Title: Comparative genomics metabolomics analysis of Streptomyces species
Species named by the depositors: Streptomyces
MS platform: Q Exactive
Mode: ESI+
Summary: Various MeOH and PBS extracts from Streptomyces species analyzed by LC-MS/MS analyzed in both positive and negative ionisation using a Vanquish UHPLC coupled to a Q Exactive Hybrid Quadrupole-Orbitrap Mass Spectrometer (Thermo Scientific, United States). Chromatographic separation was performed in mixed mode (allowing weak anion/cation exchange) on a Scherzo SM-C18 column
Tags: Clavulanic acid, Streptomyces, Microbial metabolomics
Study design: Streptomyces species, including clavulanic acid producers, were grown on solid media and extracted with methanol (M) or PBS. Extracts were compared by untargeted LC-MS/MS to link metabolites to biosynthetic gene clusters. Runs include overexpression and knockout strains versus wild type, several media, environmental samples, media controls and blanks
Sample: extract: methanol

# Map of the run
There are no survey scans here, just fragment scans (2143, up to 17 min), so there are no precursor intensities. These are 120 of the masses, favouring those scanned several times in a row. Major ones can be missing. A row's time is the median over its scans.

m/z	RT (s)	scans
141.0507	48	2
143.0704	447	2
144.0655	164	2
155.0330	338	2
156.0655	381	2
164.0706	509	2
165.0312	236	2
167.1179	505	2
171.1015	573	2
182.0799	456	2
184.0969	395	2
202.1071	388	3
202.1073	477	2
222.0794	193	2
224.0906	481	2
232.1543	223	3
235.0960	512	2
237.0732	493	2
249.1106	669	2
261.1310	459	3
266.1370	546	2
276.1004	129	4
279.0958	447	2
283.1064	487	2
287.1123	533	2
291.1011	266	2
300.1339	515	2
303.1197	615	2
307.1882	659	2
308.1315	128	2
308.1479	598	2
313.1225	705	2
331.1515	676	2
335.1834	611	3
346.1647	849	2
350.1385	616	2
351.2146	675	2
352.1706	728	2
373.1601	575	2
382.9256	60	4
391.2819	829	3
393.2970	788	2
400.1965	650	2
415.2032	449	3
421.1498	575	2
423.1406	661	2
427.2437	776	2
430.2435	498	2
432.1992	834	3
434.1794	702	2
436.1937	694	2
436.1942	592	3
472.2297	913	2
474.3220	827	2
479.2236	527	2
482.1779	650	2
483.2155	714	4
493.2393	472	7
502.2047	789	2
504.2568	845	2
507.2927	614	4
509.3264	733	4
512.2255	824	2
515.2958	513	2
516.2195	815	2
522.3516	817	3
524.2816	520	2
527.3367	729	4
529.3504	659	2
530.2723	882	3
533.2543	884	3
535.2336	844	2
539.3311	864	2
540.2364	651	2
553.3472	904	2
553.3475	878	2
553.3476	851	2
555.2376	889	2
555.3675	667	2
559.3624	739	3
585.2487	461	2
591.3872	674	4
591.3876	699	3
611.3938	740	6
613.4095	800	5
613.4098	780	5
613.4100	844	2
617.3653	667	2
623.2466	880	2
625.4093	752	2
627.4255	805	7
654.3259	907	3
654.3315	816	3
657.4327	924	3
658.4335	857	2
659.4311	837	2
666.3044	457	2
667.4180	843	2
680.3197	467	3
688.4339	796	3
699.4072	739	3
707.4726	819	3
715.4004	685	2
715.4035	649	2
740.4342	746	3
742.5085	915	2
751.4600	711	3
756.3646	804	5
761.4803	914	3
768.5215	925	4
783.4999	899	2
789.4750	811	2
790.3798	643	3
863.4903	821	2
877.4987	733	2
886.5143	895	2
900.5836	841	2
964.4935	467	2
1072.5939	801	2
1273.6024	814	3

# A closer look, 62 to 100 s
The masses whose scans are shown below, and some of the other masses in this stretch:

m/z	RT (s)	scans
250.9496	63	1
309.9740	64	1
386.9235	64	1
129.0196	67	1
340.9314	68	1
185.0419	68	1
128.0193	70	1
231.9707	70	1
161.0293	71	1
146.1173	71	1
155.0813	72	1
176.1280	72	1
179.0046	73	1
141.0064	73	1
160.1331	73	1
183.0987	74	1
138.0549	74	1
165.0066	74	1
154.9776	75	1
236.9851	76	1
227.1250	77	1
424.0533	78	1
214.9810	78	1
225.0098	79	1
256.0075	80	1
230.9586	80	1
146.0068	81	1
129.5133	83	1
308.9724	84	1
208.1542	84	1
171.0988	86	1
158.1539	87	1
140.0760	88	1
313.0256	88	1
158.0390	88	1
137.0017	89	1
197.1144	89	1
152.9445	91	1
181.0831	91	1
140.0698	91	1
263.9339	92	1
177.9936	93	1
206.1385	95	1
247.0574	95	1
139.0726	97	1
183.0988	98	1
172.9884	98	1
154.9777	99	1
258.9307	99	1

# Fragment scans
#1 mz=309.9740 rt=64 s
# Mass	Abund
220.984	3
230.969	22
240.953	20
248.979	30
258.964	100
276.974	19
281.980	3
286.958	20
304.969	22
Reads as inorganic or metal-containing ion. Confidence 0.80.

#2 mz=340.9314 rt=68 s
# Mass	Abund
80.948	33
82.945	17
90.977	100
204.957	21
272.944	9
Reads as inorganic or metal-containing ion. Confidence 0.80.

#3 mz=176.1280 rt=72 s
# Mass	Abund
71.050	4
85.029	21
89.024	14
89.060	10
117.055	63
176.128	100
The ion is C8H18NO3+. Confidence 1.00.
Chance of each structure for C8H18NO3 [M]+: [(2R)-2-hydroxy-4-methoxy-4-oxobutyl]-trimethylazanium, COC(=O)CC(O)C[N+](C)(C)C 0.10; (3-carboxy-2-methoxypropyl)-trimethylazanium, COC(CC(=O)O)C[N+](C)(C)C 0.03; other 0.87
Assigned peaks: 71.050: C4H7O+; 85.029: C4H5O2+; 89.024: C3H5O3+; 89.060: C4H9O2+; 117.055: C5H9O3+; 176.128: C8H18NO3+ (precursor)

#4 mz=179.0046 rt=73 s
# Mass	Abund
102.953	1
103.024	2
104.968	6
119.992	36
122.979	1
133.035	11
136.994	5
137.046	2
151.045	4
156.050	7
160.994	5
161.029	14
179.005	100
Tentative: Arsenobetaine (C5H11AsO2, [M+H]+), C[As+](C)(C)CC(=O)[O-], or a close isomer. Class: Organic acids and derivatives / Carboxylic acids and derivatives.

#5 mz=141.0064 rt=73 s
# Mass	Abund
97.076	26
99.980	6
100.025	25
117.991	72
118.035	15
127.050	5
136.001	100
Reads as magnesium adduct ion (MgC4H6N2Cl+). Confidence 0.65.

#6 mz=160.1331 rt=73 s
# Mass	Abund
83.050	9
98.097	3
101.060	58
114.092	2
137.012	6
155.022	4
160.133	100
The ion is C8H18NO2+. Confidence 1.00.
Chance of each structure for C8H18NO2 [M]+: (2-hydroxy-4-oxopentyl)-trimethylazanium, CC(=O)CC(O)C[N+](C)(C)C 0.46; other 0.54
Assigned peaks: 83.050: C5H7O+; 98.097: C6H12N+; 101.060: C5H9O2+; 160.133: C8H18NO2+ (precursor)

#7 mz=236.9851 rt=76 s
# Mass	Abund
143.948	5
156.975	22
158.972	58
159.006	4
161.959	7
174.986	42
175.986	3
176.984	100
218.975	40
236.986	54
Reads as inorganic or metal-containing ion. Confidence 0.80.

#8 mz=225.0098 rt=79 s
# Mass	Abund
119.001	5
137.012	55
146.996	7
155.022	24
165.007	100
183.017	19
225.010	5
Ion formula probably C7H10KN2O2S+. Confidence 0.85.
Assigned peaks: 119.001: C4H4KN2+; 137.012: C4H6KN2O+; 146.996: C5H4KN2O+; 155.022: C4H8KN2O2+; 165.007: C5H6KN2O2+; 225.010: C7H10KN2O2S+ (precursor)

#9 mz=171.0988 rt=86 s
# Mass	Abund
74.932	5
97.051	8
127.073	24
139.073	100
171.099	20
[M+H]+ of C5H10N6O, probably 2-N-(methoxymethyl)-1,3,5-triazine-2,4,6-triamine, COCNc1nc(N)nc(N)n1. Confidence 0.71. Likely class: Triazines.
Chance of each structure for C5H10N6O [M+H]+: 2-N-(methoxymethyl)-1,3,5-triazine-2,4,6-triamine, COCNc1nc(N)nc(N)n1 0.71; other 0.29

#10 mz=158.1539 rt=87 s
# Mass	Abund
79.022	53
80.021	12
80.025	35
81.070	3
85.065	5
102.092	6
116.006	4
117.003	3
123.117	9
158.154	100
Likely formula C9H19NO ([M+H]+, ion C9H20NO+).

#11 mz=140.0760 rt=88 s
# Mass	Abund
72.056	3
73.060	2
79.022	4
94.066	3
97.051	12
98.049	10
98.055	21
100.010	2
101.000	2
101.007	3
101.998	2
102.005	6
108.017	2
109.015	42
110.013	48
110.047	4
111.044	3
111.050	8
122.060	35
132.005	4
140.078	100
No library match. Formula: undetermined.

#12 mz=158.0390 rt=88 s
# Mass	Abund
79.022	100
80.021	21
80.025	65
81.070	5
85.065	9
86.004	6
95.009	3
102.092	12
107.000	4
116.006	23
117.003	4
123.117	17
Ion formula probably C4H13O2S2+. The selected precursor is its M+1 isotope peak.

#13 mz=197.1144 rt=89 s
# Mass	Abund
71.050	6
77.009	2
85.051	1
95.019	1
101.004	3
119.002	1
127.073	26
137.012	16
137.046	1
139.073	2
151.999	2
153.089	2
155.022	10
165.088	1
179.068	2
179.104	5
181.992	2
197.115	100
Ion formula probably C7H13N6O+. The call may need more than this one scan. Confidence 0.81.
Chance of each structure for C7H12N6O [M+H]+: CC(=O)CCNc1nc(N)nc(N)n1 (in silico) 0.14; 2-N-(prop-2-enoxymethyl)-1,3,5-triazine-2,4,6-triamine, C=CCOCNc1nc(N)nc(N)n1 0.10; other 0.76
Assigned peaks: 137.046: C5H5N4O+; 179.104: C7H11N6+; 197.115: C7H13N6O+ (precursor)

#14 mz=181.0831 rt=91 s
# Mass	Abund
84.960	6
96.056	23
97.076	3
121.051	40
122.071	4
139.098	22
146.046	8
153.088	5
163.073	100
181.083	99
Ion formula probably C6H9N6O+. Confidence 0.67.
Chance of each structure for C6H8N6O [M+H]+: (2,6-diamino-7H-purin-8-yl)methanol, Nc1nc(N)c2[nH]c(CO)nc2n1 0.34; other 0.66
Assigned peaks: 96.056: C4H6N3+; 121.051: C5H5N4+; 146.046: C6H4N5+; 163.073: C6H7N6+; 181.083: C6H9N6O+ (precursor)

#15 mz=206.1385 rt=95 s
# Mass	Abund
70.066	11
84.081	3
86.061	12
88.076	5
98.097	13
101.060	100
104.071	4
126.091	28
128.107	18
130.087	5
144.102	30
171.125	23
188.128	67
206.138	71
Likely formula C9H19NO4 ([M+H]+, ion C9H20NO4+). Confidence 0.94.
Assigned peaks: 70.066: C4H8N+; 86.061: C4H8NO+; 88.076: C4H10NO+; 98.097: C6H12N+; 101.060: C5H9O2+; 104.071: C4H10NO2+; 126.091: C7H12NO+; 128.107: C7H14NO+; 130.087: C6H12NO2+; 144.102: C7H14NO2+; 188.128: C9H18NO3+; 206.138: C9H20NO4+ (precursor)

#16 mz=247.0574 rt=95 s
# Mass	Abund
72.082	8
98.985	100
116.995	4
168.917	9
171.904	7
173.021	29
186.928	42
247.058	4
The ion is C11H12NaO5+. This ion alone may not settle the call. Confidence 0.90.
Assigned peaks: 173.021: C8H6NaO3+; 247.058: C11H12NaO5+ (precursor)

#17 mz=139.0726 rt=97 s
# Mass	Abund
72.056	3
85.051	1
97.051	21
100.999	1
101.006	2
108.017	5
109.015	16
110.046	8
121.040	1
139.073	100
The ion is C4H7N6+. Possibly formed in the source. Confidence 0.98.

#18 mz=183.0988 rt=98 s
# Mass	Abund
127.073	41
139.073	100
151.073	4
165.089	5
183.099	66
[M+H]+ of C6H10N6O, probably 3-[(4,6-diamino-1,3,5-triazin-2-yl)amino]propanal, Nc1nc(N)nc(NCCC=O)n1. Confidence 0.77.
Chance of each structure for C6H10N6O [M+H]+: 3-[(4,6-diamino-1,3,5-triazin-2-yl)amino]propanal, Nc1nc(N)nc(NCCC=O)n1 0.77; other 0.23
Assigned peaks: 165.089: C6H9N6+; 183.099: C6H11N6O+ (precursor)

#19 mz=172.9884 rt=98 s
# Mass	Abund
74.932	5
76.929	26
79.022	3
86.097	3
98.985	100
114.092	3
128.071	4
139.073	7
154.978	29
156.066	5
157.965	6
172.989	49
Reads as inorganic or metal-containing ion. Confidence 0.65.

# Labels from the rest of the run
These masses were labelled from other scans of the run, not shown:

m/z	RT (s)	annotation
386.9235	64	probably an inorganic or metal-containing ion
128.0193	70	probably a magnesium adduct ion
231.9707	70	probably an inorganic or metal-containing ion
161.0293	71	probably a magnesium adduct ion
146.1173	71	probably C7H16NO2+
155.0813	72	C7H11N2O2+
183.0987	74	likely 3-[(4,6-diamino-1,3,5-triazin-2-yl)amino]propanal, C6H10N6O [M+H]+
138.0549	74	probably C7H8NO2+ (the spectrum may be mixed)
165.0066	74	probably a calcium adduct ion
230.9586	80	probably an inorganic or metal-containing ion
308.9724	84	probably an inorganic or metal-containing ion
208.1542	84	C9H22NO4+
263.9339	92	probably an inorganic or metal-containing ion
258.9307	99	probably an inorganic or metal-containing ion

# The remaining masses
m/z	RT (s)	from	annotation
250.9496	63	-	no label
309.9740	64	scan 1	probably an inorganic or metal-containing ion
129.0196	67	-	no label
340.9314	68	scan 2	probably an inorganic or metal-containing ion
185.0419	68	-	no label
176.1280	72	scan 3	C8H18NO3+
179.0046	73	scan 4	tentatively Arsenobetaine or an isomer, C5H11AsO2 [M+H]+
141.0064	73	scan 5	probably a magnesium adduct ion
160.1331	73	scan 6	C8H18NO2+
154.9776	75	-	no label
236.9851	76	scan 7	probably an inorganic or metal-containing ion
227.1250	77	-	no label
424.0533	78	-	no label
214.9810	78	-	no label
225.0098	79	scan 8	tentatively C7H10KN2O2S+
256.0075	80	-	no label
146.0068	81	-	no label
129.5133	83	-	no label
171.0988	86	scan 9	likely 2-N-(methoxymethyl)-1,3,5-triazine-2,4,6-triamine, C5H10N6O [M+H]+
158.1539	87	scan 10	probably C9H19NO [M+H]+
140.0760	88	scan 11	no label
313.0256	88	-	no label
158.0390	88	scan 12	perhaps an isotope peak of C4H13O2S2+
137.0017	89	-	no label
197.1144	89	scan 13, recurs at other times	tentatively C7H13N6O+ (perhaps background, or a peak's tail)
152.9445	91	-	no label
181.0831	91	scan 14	tentatively C6H9N6O+
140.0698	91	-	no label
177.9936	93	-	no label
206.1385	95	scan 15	probably C9H19NO4 [M+H]+
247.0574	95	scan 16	probably C11H12NaO5+
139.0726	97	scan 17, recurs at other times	probably C4H7N6+ (perhaps background, or a peak's tail)
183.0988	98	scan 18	likely 3-[(4,6-diamino-1,3,5-triazin-2-yl)amino]propanal, C6H10N6O [M+H]+
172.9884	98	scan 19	probably an inorganic or metal-containing ion
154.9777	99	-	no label